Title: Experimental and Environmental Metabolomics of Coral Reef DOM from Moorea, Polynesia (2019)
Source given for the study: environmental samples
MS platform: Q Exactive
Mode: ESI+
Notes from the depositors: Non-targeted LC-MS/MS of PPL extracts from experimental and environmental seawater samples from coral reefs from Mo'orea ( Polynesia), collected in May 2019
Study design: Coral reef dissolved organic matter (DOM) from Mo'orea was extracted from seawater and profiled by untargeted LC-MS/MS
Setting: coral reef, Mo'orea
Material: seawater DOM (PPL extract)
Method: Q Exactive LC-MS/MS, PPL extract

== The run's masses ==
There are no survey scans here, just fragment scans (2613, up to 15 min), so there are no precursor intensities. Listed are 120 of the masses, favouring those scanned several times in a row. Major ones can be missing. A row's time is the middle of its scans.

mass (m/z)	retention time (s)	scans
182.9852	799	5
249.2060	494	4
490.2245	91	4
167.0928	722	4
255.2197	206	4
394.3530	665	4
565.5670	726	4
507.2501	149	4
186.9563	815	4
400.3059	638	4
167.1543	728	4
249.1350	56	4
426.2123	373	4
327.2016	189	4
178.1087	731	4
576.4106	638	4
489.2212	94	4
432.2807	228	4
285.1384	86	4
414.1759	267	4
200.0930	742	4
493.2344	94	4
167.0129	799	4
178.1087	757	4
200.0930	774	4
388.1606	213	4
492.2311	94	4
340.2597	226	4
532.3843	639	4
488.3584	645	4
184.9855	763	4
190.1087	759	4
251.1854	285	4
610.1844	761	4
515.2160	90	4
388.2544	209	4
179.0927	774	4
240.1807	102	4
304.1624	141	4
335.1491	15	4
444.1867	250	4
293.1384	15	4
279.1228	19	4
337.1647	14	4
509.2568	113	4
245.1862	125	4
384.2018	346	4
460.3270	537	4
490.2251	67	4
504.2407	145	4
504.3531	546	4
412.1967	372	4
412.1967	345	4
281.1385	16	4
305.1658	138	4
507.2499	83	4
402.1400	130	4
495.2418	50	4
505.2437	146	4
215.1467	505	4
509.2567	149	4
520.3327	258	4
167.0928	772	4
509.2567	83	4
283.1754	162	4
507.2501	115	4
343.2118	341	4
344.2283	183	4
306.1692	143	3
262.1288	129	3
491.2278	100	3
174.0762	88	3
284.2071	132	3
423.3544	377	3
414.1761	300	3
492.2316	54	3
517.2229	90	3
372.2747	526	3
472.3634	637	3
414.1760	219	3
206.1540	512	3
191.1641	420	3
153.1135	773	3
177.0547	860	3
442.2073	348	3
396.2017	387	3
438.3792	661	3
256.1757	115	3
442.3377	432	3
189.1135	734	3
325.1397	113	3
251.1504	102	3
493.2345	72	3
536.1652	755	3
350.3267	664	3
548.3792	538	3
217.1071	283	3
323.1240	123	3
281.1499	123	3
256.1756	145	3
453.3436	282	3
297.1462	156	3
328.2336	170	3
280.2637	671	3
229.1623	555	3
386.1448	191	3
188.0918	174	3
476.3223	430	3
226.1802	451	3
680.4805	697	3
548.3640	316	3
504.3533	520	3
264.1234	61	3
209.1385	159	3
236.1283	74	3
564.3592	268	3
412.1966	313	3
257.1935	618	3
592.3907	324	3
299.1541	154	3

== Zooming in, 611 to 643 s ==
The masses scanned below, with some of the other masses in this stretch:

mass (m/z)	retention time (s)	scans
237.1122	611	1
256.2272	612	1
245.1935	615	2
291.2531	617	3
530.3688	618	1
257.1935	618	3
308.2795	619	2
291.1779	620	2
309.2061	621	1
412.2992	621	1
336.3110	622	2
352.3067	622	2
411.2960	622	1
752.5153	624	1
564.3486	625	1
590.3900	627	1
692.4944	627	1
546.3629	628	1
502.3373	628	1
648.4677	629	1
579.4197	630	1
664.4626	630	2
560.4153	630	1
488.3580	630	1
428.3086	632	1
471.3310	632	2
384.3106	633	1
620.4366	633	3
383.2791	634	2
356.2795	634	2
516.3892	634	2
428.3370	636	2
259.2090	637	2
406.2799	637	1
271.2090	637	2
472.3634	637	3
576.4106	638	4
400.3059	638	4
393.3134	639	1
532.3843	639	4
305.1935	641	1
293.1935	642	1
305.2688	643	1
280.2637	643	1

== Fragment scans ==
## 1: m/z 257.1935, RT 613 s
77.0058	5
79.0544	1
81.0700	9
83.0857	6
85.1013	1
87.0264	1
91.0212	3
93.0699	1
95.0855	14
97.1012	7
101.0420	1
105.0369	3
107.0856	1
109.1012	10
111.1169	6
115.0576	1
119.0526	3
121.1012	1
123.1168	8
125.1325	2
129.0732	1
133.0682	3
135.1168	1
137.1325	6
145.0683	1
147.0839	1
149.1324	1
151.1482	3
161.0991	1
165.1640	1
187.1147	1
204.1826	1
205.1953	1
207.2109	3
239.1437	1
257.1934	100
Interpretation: Ion C15H29OS+, likely [M+H]+ of C15H28OS; structure open. Confidence 0.90.
Peak formulas, by exact mass:
- 77.0058 C2H5OS+ (loss of C13H24)
- 79.0544 C6H7+
- 81.0700 C6H9+ (loss of C9H20OS)
- 83.0857 C6H11+ (loss of C9H18OS)
- 85.1013 C6H13+ (loss of C9H16OS)
- 87.0264 C4H7S+ (loss of C11H22O)
- 91.0212 C3H7OS+ (loss of C12H22)
- 93.0699 C7H9+
- 95.0855 C7H11+ (loss of C8H18OS)
- 97.1012 C7H13+ (loss of C8H16OS)
- 101.0420 C5H9S+ (loss of C10H20O)
- 105.0369 C4H9OS+ (loss of C11H20)
- 107.0856 C8H11+
- 109.1012 C8H13+ (loss of C7H16OS)
- 111.1169 C8H15+ (loss of C7H14OS)
- 115.0576 C6H11S+ (loss of C9H18O)
- 119.0526 C5H11OS+ (loss of C10H18)
- 121.1012 C9H13+
- 123.1168 C9H15+ (loss of C6H14OS)
- 125.1325 C9H17+ (loss of C6H12OS)
- 129.0732 C7H13S+ (loss of C8H16O)
- 133.0682 C6H13OS+ (loss of C9H16)
- 135.1168 C10H15+
- 137.1325 C10H17+ (loss of C5H12OS)
- 147.0839 C7H15OS+ (loss of C8H14)
- 149.1324 C11H17+
- 151.1482 C11H19+ (loss of C4H10OS)
- 161.0991 C8H17OS+ (loss of C7H12)
- 165.1640 C12H21+ (loss of C3H8OS)
- 205.1953 C15H25+
- 207.2109 C15H27+ (loss of H2OS)
- 257.1934 C15H29OS+ (precursor)

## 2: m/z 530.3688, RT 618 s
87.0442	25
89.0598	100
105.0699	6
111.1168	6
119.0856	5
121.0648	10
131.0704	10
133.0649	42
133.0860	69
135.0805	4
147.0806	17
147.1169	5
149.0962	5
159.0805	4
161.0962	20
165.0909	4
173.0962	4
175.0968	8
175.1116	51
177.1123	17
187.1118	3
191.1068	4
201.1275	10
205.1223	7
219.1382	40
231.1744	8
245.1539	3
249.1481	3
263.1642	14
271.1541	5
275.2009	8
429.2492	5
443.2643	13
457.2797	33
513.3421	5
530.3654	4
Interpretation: Ion C28H52NO8+, likely [M+NH4]+ of C28H48O8; structure open. Confidence 0.99.
Peak formulas, by exact mass:
- 87.0442 C4H7O2+
- 105.0699 C8H9+
- 111.1168 C8H15+
- 119.0856 C9H11+
- 121.0648 C8H9O+
- 131.0704 C6H11O3+
- 133.0649 C9H9O+
- 147.0806 C10H11O+
- 147.1169 C11H15+
- 149.0962 C10H13O+
- 159.0805 C11H11O+
- 161.0962 C11H13O+
- 165.0909 C10H13O2+
- 173.0962 C12H13O+
- 175.0968 C8H15O4+
- 175.1116 C12H15O+
- 201.1275 C14H17O+
- 205.1223 C13H17O2+
- 219.1382 C14H19O2+
- 231.1744 C16H23O+
- 263.1642 C16H23O3+
- 271.1541 C14H23O5+
- 275.2009 C18H27O2+
- 429.2492 C22H37O8+ (loss of C6H15N)
- 443.2643 C23H39O8+ (loss of C5H13N)
- 457.2797 C24H41O8+ (loss of C4H11N)
- 513.3421 C28H49O8+ (loss of NH3)
- 530.3654 C28H52NO8+ (precursor)

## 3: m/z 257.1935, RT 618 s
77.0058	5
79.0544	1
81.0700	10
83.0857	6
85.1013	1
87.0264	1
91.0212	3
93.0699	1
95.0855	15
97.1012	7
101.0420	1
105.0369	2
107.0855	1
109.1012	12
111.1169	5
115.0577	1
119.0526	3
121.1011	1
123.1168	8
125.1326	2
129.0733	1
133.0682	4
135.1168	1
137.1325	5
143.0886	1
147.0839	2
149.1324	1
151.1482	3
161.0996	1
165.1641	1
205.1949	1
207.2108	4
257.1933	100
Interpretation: Composition C15H29OS+; not identified further. Confidence 0.95.
Peak formulas, by exact mass:
- 77.0058 C2H5OS+ (loss of C13H24)
- 79.0544 C6H7+
- 81.0700 C6H9+ (loss of C9H20OS)
- 83.0857 C6H11+ (loss of C9H18OS)
- 85.1013 C6H13+ (loss of C9H16OS)
- 87.0264 C4H7S+ (loss of C11H22O)
- 91.0212 C3H7OS+ (loss of C12H22)
- 93.0699 C7H9+
- 95.0855 C7H11+ (loss of C8H18OS)
- 97.1012 C7H13+ (loss of C8H16OS)
- 101.0420 C5H9S+ (loss of C10H20O)
- 105.0369 C4H9OS+ (loss of C11H20)
- 107.0855 C8H11+
- 109.1012 C8H13+ (loss of C7H16OS)
- 111.1169 C8H15+ (loss of C7H14OS)
- 115.0577 C6H11S+ (loss of C9H18O)
- 119.0526 C5H11OS+ (loss of C10H18)
- 121.1011 C9H13+
- 123.1168 C9H15+ (loss of C6H14OS)
- 125.1326 C9H17+ (loss of C6H12OS)
- 129.0733 C7H13S+ (loss of C8H16O)
- 133.0682 C6H13OS+ (loss of C9H16)
- 135.1168 C10H15+
- 137.1325 C10H17+ (loss of C5H12OS)
- 147.0839 C7H15OS+ (loss of C8H14)
- 149.1324 C11H17+
- 151.1482 C11H19+ (loss of C4H10OS)
- 161.0996 C8H17OS+ (loss of C7H12)
- 165.1641 C12H21+ (loss of C3H8OS)
- 207.2108 C15H27+ (loss of H2OS)
- 257.1933 C15H29OS+ (precursor)

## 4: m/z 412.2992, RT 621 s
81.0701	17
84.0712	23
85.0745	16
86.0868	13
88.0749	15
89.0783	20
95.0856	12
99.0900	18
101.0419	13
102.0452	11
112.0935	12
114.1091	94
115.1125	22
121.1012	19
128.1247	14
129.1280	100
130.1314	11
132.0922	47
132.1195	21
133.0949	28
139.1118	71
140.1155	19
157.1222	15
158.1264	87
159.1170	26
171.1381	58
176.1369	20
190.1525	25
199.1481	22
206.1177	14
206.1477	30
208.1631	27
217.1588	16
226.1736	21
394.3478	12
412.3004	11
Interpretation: Low-mass fragments fit 171.1381 C10H19O2+, 159.1170 C12H15+, 157.1222 C9H17O2+, 139.1118 C9H15O+, 129.1280 C8H17O+, 121.1012 C9H13+, 95.0856 C7H11+, 81.0701 C6H9+. No formula scored well. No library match.

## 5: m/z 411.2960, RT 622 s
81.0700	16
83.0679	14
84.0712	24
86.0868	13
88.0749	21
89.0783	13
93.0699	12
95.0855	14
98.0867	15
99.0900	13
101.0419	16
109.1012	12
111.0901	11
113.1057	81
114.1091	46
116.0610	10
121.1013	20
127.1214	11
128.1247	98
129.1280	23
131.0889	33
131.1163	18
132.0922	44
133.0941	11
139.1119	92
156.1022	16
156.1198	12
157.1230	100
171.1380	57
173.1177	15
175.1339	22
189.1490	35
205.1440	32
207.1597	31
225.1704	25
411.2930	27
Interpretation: Low-mass fragments fit 173.1177 C9H17O3+, 171.1380 C10H19O2+, 156.1022 C8H14NO2+, 139.1119 C9H15O+, 121.1013 C9H13+, 109.1012 C8H13+, 95.0855 C7H11+, 93.0699 C7H9+, 81.0700 C6H9+. No formula scored well. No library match.

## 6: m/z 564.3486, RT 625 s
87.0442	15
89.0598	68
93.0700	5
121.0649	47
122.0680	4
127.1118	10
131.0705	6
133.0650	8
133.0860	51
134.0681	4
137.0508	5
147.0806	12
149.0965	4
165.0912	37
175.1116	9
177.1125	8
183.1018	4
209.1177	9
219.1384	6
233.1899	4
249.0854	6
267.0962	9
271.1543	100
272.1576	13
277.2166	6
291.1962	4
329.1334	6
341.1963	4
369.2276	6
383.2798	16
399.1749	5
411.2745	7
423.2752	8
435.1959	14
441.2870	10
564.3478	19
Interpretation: Tentative composition C29H51NNaO8+. This ion alone may not settle the call. Confidence 0.73.
Peak formulas, by exact mass:
- 87.0442 C4H7O2+
- 93.0700 C7H9+
- 121.0649 C8H9O+
- 127.1118 C8H15O+
- 131.0705 C6H11O3+
- 133.0650 C9H9O+
- 147.0806 C10H11O+
- 165.0912 C10H13O2+
- 175.1116 C12H15O+
- 209.1177 C12H17O3+
- 219.1384 C14H19O2+
- 233.1899 C16H25O+
- 271.1543 C14H23O5+
- 277.2166 C18H29O2+
- 341.1963 C18H29O6+
- 369.2276 C20H33O6+ (loss of C9H18NNaO2)
- 383.2798 C22H39O5+ (loss of C7H12NNaO3)
- 411.2745 C23H39O6+ (loss of C6H12NNaO2)
- 423.2752 C24H39O6+ (loss of C5H12NNaO2)
- 441.2870 C27H39NO4+•
- 564.3478 C29H51NNaO8+ (precursor)

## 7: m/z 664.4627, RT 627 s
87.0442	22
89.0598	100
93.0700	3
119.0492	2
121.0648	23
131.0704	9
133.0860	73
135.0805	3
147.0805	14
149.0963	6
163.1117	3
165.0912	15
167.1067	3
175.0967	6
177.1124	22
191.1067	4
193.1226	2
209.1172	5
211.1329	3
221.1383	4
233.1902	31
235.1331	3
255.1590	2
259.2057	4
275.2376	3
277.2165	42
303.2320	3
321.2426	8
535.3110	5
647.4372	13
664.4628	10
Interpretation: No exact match. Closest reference: Nonoxynol-9, CCCCCCCCCc1ccc(OCCOCCOCCOCCOCCOCCOCCOCCOCCO)cc1 ([M+NH4]+ 634.4525), shifted by +30.0106 (+CH2O). So [M+NH4]+ of C34H62O11. The formula is firmer than the structure.
Peak formulas, by exact mass:
- 87.0442 C4H7O2+
- 89.0598 C4H9O2+
- 93.0700 C7H9+
- 119.0492 C8H7O+
- 121.0648 C8H9O+
- 131.0704 C6H11O3+
- 133.0860 C6H13O3+
- 135.0805 C9H11O+
- 147.0805 C10H11O+
- 149.0963 C10H13O+
- 163.1117 C11H15O+
- 165.0912 C10H13O2+
- 175.0967 C8H15O4+
- 177.1124 C8H17O4+
- 191.1067 C12H15O2+
- 193.1226 C12H17O2+
- 209.1172 C12H17O3+
- 211.1329 C12H19O3+
- 221.1383 C10H21O5+
- 277.2165 C18H29O2+
- 303.2320 C20H31O2+
- 321.2426 C20H33O3+
- 647.4372 C34H63O11+ (loss of NH3)
- 664.4628 C34H66NO11+ (precursor)

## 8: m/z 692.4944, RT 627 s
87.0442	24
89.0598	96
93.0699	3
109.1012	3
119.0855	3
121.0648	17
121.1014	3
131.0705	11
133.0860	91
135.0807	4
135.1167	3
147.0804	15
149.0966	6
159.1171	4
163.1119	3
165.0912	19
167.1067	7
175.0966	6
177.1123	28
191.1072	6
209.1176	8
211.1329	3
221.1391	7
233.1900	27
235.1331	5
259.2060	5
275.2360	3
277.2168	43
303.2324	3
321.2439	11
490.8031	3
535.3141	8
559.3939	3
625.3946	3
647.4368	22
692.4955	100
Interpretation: Neutral losses: C2H7N to 647.4368. Candidate ion formulas, none certain: C36H70NO11+ 0.65. Assuming C36H70NO11+: peaks explained: 647.4368 C34H63O11+, 277.2168 C18H29O2+, 259.2060 C18H27O+, 235.1331 C14H19O3+, 233.1900 C16H25O+, 221.1391 C10H21O5+, 209.1176 C12H17O3+, 191.1072 C12H15O2+, 177.1123 C8H17O4+, 175.0966 C8H15O4+, 167.1067 C10H15O2+, 165.0912 C10H13O2+, 149.0966 C10H13O+, 147.0804 C10H11O+, 133.0860 C6H13O3+, 131.0705 C6H11O3+, 121.0648 C8H9O+, 89.0598 C4H9O2+, 87.0442 C4H7O2+. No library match.

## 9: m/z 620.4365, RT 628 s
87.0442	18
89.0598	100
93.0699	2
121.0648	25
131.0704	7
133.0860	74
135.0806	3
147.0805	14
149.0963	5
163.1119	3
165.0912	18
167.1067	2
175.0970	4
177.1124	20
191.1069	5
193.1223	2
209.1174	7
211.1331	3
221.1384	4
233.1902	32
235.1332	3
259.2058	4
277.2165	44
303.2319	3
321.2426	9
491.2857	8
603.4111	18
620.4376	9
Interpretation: Level 3: related to the [M+NH4]+ ion of Nonoxynol-9, CCCCCCCCCc1ccc(OCCOCCOCCOCCOCCOCCOCCOCCOCCO)cc1, with -CH2 (-14.0157 Da). Ion C32H62NO10+, neutral C32H58O10. Likely change: one CH2 fewer (demethylated form or lower homolog). Treat the relationship as a lead only.
Peak formulas, by exact mass:
- 87.0442 C4H7O2+
- 89.0598 C4H9O2+
- 93.0699 C7H9+
- 121.0648 C8H9O+
- 131.0704 C6H11O3+
- 133.0860 C6H13O3+
- 135.0806 C9H11O+
- 147.0805 C10H11O+
- 149.0963 C10H13O+
- 163.1119 C11H15O+
- 165.0912 C10H13O2+
- 175.0970 C8H15O4+
- 177.1124 C8H17O4+
- 191.1069 C12H15O2+
- 193.1223 C12H17O2+
- 209.1174 C12H17O3+
- 211.1331 C12H19O3+
- 221.1384 C10H21O5+
- 233.1902 C16H25O+
- 259.2058 C18H27O+
- 277.2165 C18H29O2+
- 321.2426 C20H33O3+
- 491.2857 C24H43O10+ (loss of C8H19N)
- 603.4111 C32H59O10+ (loss of NH3)
- 620.4376 C32H62NO10+ (precursor)

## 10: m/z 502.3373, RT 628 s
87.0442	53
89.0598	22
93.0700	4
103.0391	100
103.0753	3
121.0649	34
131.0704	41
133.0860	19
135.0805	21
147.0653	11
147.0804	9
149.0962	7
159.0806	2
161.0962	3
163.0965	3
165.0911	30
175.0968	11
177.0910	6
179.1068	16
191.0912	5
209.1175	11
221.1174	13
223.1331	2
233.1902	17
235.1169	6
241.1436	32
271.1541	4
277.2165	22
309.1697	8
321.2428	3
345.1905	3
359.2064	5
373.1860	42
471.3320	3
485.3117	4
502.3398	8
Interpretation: Composition C26H48NO8+; not identified further. Confidence 0.99.
Peak formulas, by exact mass:
- 87.0442 C4H7O2+
- 89.0598 C4H9O2+
- 103.0391 C4H7O3+
- 121.0649 C8H9O+
- 131.0704 C6H11O3+
- 133.0860 C6H13O3+
- 135.0805 C9H11O+
- 147.0653 C6H11O4+
- 147.0804 C10H11O+
- 149.0962 C10H13O+
- 165.0911 C10H13O2+
- 175.0968 C8H15O4+
- 177.0910 C11H13O2+
- 179.1068 C11H15O2+
- 191.0912 C8H15O5+
- 209.1175 C12H17O3+
- 221.1174 C13H17O3+
- 233.1902 C16H25O+
- 235.1169 C10H19O6+
- 241.1436 C13H21O4+
- 277.2165 C18H29O2+
- 359.2064 C18H31O7+ (loss of C8H17NO)
- 373.1860 C18H29O8+ (loss of C8H19N)
- 485.3117 C26H45O8+ (loss of NH3)
- 502.3398 C26H48NO8+ (precursor)

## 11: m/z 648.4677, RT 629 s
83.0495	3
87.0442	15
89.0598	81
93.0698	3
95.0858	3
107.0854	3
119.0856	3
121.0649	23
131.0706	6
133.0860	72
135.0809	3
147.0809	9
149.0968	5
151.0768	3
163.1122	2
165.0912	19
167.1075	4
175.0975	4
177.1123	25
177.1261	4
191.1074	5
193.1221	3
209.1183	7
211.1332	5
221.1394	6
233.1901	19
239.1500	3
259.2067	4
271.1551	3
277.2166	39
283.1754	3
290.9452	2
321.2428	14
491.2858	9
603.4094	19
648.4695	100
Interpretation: Ion C34H66NO10+, likely [M+NH4]+ of C34H62O10; structure open. Confidence 0.94. Class: Benzene and substituted derivatives.
Candidates for C34H62O10 [M+NH4]+, with the chance of each:
- CCOCCOCCOCCOCCOCCOCCOCCOCCOCCOc1ccc(C(C)(C)CC(C)(C)C)cc1 (in silico) 19%
- none of these 81%
Peak formulas, by exact mass:
- 87.0442 C4H7O2+
- 121.0649 C8H9O+
- 131.0706 C6H11O3+
- 147.0809 C10H11O+
- 149.0968 C10H13O+
- 165.0912 C10H13O2+
- 167.1075 C10H15O2+
- 175.0975 C8H15O4+
- 191.1074 C12H15O2+
- 209.1183 C12H17O3+
- 211.1332 C12H19O3+
- 233.1901 C16H25O+
- 239.1500 C10H23O6+
- 259.2067 C18H27O+
- 271.1551 C14H23O5+
- 277.2166 C18H29O2+
- 321.2428 C20H33O3+
- 491.2858 C24H43O10+ (loss of C10H23N)
- 603.4094 C32H59O10+ (loss of C2H7N)
- 648.4695 C34H66NO10+ (precursor)

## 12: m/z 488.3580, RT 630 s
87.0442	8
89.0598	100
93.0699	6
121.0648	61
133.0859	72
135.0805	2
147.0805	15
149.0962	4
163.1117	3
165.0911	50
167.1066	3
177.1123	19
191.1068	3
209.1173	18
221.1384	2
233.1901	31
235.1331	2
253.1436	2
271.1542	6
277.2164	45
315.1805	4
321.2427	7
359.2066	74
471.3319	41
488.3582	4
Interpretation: Likely CC(C)(C)CC(C)(C)c1ccc(OCCOCCOCCOCCOCCOCCO)cc1 (C26H46O7, [M+NH4]+). Confidence 0.78. Class: Benzene and substituted derivatives.
Candidates for C26H46O7 [M+NH4]+, with the chance of each:
- CC(C)(C)CC(C)(C)c1ccc(OCCOCCOCCOCCOCCOCCO)cc1 78%
- none of these 22%
Peak formulas, by exact mass:
- 87.0442 C4H7O2+
- 93.0699 C7H9+
- 121.0648 C8H9O+
- 147.0805 C10H11O+
- 165.0911 C10H13O2+
- 209.1173 C12H17O3+
- 233.1901 C16H25O+ (*CCOc1ccc(C(C)(C)CC(C)(C)C)cc1)
- 271.1542 C14H23O5+
- 315.1805 C16H27O6+ (loss of C10H23NO)
- 359.2066 C18H31O7+ (*c1ccc(OCCOCCOCCOCCOCCOCCO)cc1)
- 471.3319 C26H47O7+ (loss of NH3)
- 488.3582 C26H50NO7+ (precursor)

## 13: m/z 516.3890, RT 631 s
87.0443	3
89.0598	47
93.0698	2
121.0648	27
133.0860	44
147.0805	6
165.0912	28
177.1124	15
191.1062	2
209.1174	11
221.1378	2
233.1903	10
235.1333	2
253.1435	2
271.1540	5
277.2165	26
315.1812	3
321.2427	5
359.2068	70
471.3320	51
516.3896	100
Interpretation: Ion C28H54NO7+, likely [M+NH4]+ of C28H50O7; structure open. Confidence 0.92.
Peak formulas, by exact mass:
- 87.0443 C4H7O2+
- 121.0648 C8H9O+
- 147.0805 C10H11O+
- 165.0912 C10H13O2+
- 209.1174 C12H17O3+
- 233.1903 C16H25O+
- 271.1540 C14H23O5+
- 277.2165 C18H29O2+
- 315.1812 C16H27O6+
- 359.2068 C18H31O7+ (loss of C10H23N)
- 471.3320 C26H47O7+ (loss of C2H7N)
- 516.3896 C28H54NO7+ (precursor)

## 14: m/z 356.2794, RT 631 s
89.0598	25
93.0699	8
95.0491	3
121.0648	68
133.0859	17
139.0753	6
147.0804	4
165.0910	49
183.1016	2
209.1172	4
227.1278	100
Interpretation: Composition C20H38NO4+; not identified further. Confidence 1.00. Class: Benzene and substituted derivatives.
Peak formulas, by exact mass:
- 93.0699 C7H9+
- 121.0648 C8H9O+
- 139.0753 C8H11O2+
- 165.0910 C10H13O2+
- 227.1278 C12H19O4+ (loss of C8H19N)

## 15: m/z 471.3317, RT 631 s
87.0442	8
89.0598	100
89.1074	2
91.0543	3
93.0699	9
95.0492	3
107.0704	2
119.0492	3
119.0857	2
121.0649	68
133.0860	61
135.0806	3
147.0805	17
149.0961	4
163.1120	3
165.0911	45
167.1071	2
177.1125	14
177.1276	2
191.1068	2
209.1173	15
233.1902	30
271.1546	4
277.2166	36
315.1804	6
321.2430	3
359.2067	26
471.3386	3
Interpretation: Appears at about the same time as scan 12, and together they fit one molecule, C26H46O7, as [M+NH4]+ there and [M+H]+ here. That would make the ion C26H47O7+.
Peak formulas, by exact mass:
- 87.0442 C4H7O2+
- 93.0699 C7H9+
- 121.0649 C8H9O+
- 147.0805 C10H11O+
- 149.0961 C10H13O+
- 165.0911 C10H13O2+
- 209.1173 C12H17O3+
- 233.1902 C16H25O+
- 271.1546 C14H23O5+
- 277.2166 C18H29O2+ (loss of C8H18O5)
- 315.1804 C16H27O6+ (loss of C10H20O)
- 359.2067 C18H31O7+ (loss of C8H16)

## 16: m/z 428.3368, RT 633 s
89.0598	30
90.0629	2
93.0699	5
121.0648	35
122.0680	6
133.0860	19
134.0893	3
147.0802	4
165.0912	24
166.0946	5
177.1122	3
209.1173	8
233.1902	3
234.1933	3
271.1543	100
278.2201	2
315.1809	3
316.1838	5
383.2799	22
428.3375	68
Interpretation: Ion C24H46NO5+, likely [M+NH4]+ of C24H42O5; structure open. Confidence 0.97.
Peak formulas, by exact mass:
- 93.0699 C7H9+
- 121.0648 C8H9O+
- 165.0912 C10H13O2+
- 209.1173 C12H17O3+
- 271.1543 C14H23O5+ (loss of C10H23N)
- 383.2799 C22H39O5+ (loss of C2H7N)
- 428.3375 C24H46NO5+ (precursor)

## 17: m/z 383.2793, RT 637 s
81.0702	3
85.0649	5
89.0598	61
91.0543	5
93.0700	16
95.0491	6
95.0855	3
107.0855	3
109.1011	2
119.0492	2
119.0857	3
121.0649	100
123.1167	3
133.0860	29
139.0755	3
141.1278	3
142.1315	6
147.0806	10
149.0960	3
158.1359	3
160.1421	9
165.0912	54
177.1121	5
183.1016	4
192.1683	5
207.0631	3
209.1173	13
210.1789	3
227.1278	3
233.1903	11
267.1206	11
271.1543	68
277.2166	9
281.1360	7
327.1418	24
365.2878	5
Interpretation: Composition C22H39O5+; not identified further. Possibly formed in the source. Confidence 1.00.
Peak formulas, by exact mass:
- 85.0649 C5H9O+
- 91.0543 C7H7+
- 93.0700 C7H9+
- 95.0491 C6H7O+
- 121.0649 C8H9O+
- 147.0806 C10H11O+
- 165.0912 C10H13O2+
- 183.1016 C10H15O3+
- 209.1173 C12H17O3+ (loss of C10H22O2)
- 233.1903 C16H25O+ (loss of C6H14O4)
- 271.1543 C14H23O5+ (loss of C8H16)
- 277.2166 C18H29O2+ (loss of C4H10O3)

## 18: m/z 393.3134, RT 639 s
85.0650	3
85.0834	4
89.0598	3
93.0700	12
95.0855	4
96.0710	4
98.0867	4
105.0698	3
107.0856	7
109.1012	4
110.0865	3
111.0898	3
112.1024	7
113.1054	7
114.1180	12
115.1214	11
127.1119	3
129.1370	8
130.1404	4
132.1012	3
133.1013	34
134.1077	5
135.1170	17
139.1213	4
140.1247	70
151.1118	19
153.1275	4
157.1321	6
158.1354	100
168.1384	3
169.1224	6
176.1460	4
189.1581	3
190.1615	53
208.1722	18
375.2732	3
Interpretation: Low-mass fragments fit 169.1224 C10H17O2+, 151.1118 C10H15O+, 135.1170 C10H15+, 133.1013 C10H13+, 107.0856 C8H11+, 93.0700 C7H9+. No formula scored well. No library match.

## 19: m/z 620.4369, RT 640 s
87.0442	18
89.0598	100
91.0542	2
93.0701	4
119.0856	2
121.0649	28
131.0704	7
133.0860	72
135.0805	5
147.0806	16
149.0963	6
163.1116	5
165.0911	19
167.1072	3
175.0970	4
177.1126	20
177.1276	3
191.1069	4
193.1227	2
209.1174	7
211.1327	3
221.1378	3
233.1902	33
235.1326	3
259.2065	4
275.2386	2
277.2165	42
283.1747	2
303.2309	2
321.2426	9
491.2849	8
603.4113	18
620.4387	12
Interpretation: Level 3: related to the [M+NH4]+ ion of Nonoxynol-9, CCCCCCCCCc1ccc(OCCOCCOCCOCCOCCOCCOCCOCCOCCO)cc1, with -CH2 (-14.0157 Da). So [M+NH4]+ of C32H58O10. Probably one CH2 fewer (demethylated form or lower homolog); the site is not known. The formula is firmer than the structure.
Peak formulas, by exact mass:
- 87.0442 C4H7O2+
- 89.0598 C4H9O2+
- 91.0542 C7H7+
- 93.0701 C7H9+
- 119.0856 C9H11+
- 121.0649 C8H9O+
- 131.0704 C6H11O3+
- 133.0860 C6H13O3+
- 135.0805 C9H11O+
- 147.0806 C10H11O+
- 149.0963 C10H13O+
- 163.1116 C11H15O+
- 165.0911 C10H13O2+
- 175.0970 C8H15O4+
- 177.1126 C8H17O4+
- 191.1069 C12H15O2+
- 193.1227 C12H17O2+
- 209.1174 C12H17O3+
- 211.1327 C12H19O3+
- 221.1378 C10H21O5+
- 233.1902 C16H25O+
- 259.2065 C18H27O+
- 277.2165 C18H29O2+
- 321.2426 C20H33O3+
- 491.2849 C24H43O10+ (loss of C8H19N)
- 603.4113 C32H59O10+ (loss of NH3)
- 620.4387 C32H62NO10+ (precursor)

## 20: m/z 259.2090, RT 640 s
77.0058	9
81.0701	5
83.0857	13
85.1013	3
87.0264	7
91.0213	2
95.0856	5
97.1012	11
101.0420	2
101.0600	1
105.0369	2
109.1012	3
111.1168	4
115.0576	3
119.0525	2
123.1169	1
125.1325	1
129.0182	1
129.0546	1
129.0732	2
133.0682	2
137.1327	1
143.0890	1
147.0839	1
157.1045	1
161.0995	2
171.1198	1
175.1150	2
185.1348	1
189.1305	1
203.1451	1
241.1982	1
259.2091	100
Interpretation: Ion C15H31OS+, likely [M+H]+ of C15H30OS; structure open. Confidence 0.92.
Peak formulas, by exact mass:
- 77.0058 C2H5OS+ (loss of C13H26)
- 81.0701 C6H9+
- 83.0857 C6H11+ (loss of C9H20OS)
- 85.1013 C6H13+ (loss of C9H18OS)
- 87.0264 C4H7S+ (loss of C11H24O)
- 91.0213 C3H7OS+ (loss of C12H24)
- 95.0856 C7H11+
- 97.1012 C7H13+ (loss of C8H18OS)
- 101.0420 C5H9S+ (loss of C10H22O)
- 105.0369 C4H9OS+ (loss of C11H22)
- 109.1012 C8H13+
- 111.1168 C8H15+ (loss of C7H16OS)
- 115.0576 C6H11S+ (loss of C9H20O)
- 119.0525 C5H11OS+ (loss of C10H20)
- 123.1169 C9H15+
- 125.1325 C9H17+ (loss of C6H14OS)
- 129.0732 C7H13S+ (loss of C8H18O)
- 133.0682 C6H13OS+ (loss of C9H18)
- 137.1327 C10H17+
- 143.0890 C8H15S+ (loss of C7H16O)
- 147.0839 C7H15OS+ (loss of C8H16)
- 157.1045 C9H17S+ (loss of C6H14O)
- 161.0995 C8H17OS+ (loss of C7H14)
- 171.1198 C10H19S+ (loss of C5H12O)
- 175.1150 C9H19OS+ (loss of C6H12)
- 189.1305 C10H21OS+ (loss of C5H10)
- 241.1982 C15H29S+ (loss of H2O)
- 259.2091 C15H31OS+ (precursor)

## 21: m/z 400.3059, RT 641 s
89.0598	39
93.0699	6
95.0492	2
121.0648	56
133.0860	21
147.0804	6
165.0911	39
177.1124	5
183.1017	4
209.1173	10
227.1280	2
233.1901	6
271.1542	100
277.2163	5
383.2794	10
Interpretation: Likely Triton X-45(n=4), CC(C)(C)CC(C)(C)c1ccc(OCCOCCOCCOCCO)cc1 (C22H38O5, [M+NH4]+). Confidence 0.79. Class: Benzene and substituted derivatives.
Candidates for C22H38O5 [M+NH4]+, with the chance of each:
- Triton X-45(n=4), CC(C)(C)CC(C)(C)c1ccc(OCCOCCOCCOCCO)cc1 79%
- none of these 21%
Peak formulas, by exact mass:
- 93.0699 C7H9+
- 121.0648 C8H9O+
- 147.0804 C10H11O+
- 165.0911 C10H13O2+
- 209.1173 C12H17O3+
- 271.1542 C14H23O5+ (*c1ccc(OCCOCCOCCOCCO)cc1)
- 383.2794 C22H39O5+ (loss of NH3)

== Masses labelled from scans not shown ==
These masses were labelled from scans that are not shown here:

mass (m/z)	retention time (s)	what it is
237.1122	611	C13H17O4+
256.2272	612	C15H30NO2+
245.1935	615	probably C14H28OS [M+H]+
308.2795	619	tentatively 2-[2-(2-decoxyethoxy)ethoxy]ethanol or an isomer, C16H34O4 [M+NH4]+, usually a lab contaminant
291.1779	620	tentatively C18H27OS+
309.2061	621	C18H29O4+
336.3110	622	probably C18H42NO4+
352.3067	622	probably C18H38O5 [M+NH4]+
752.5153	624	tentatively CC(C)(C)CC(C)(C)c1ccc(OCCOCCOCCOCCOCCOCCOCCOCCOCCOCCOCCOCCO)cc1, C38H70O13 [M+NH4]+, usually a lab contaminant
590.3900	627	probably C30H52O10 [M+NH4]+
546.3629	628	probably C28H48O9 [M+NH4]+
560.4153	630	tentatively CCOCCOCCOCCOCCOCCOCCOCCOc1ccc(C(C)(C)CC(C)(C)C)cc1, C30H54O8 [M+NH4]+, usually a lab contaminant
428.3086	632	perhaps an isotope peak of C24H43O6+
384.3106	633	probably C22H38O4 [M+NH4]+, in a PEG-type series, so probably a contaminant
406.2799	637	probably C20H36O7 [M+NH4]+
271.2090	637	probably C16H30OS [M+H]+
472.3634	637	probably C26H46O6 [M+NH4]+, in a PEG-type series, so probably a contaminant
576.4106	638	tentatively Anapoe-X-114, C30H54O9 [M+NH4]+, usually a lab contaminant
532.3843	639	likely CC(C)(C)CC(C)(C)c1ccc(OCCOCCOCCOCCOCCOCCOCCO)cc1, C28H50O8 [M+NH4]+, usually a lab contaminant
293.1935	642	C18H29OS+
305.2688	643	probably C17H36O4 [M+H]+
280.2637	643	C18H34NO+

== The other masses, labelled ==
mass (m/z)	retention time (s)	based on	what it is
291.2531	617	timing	probably [M+H]+ of the molecule that gives 308.2795 (tentatively 2-[2-(2-decoxyethoxy)ethoxy]ethanol or an isomer), usually a lab contaminant
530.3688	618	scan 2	probably C28H48O8 [M+NH4]+
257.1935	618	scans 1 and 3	probably C15H28OS [M+H]+
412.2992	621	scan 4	unlabelled
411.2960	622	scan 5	unlabelled
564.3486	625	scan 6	tentatively C29H51NNaO8+
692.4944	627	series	probably a PEG-type polymer or detergent, in a series 44.026 Da apart in neutral mass
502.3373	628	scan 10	C26H48NO8+
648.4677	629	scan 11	probably C34H62O10 [M+NH4]+, in a PEG-type series, so probably a contaminant
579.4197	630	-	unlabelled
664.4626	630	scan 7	probably C34H62O11 [M+NH4]+, in a PEG-type series, so probably a contaminant
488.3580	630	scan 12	likely CC(C)(C)CC(C)(C)c1ccc(OCCOCCOCCOCCOCCOCCO)cc1, C26H46O7 [M+NH4]+, usually a lab contaminant
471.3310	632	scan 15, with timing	probably [M+H]+ of the molecule that gives 488.3580 (C26H46O7), usually a lab contaminant
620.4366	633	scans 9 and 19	probably C32H58O10 [M+NH4]+, in a PEG-type series, so probably a contaminant
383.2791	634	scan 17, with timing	probably [M+H]+ of the molecule that gives 400.3059 (likely Triton X-45(n=4)), usually a lab contaminant
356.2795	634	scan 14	C20H38NO4+
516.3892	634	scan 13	probably C28H50O7 [M+NH4]+, in a PEG-type series, so probably a contaminant
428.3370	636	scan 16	probably C24H42O5 [M+NH4]+, in a PEG-type series, so probably a contaminant
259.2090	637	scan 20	probably C15H30OS [M+H]+
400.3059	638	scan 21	likely Triton X-45(n=4), C22H38O5 [M+NH4]+, usually a lab contaminant
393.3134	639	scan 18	unlabelled
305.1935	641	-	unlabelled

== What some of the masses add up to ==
- At 619 s, 2 masses probably come from one molecule, tentatively 2-[2-(2-decoxyethoxy)ethoxy]ethanol or an isomer (C16H34O4), usually a lab contaminant: 308.2795 [M+NH4]+ and 291.2531 [M+H]+.
- At 630 s, 2 masses probably come from one molecule, likely CC(C)(C)CC(C)(C)c1ccc(OCCOCCOCCOCCOCCOCCO)cc1 (C26H46O7), usually a lab contaminant: 488.3580 [M+NH4]+ and 471.3310 [M+H]+.
- At 638 s, 2 masses probably come from one molecule, likely Triton X-45(n=4) (C22H38O5), usually a lab contaminant: 400.3059 [M+NH4]+ and 383.2791 [M+H]+.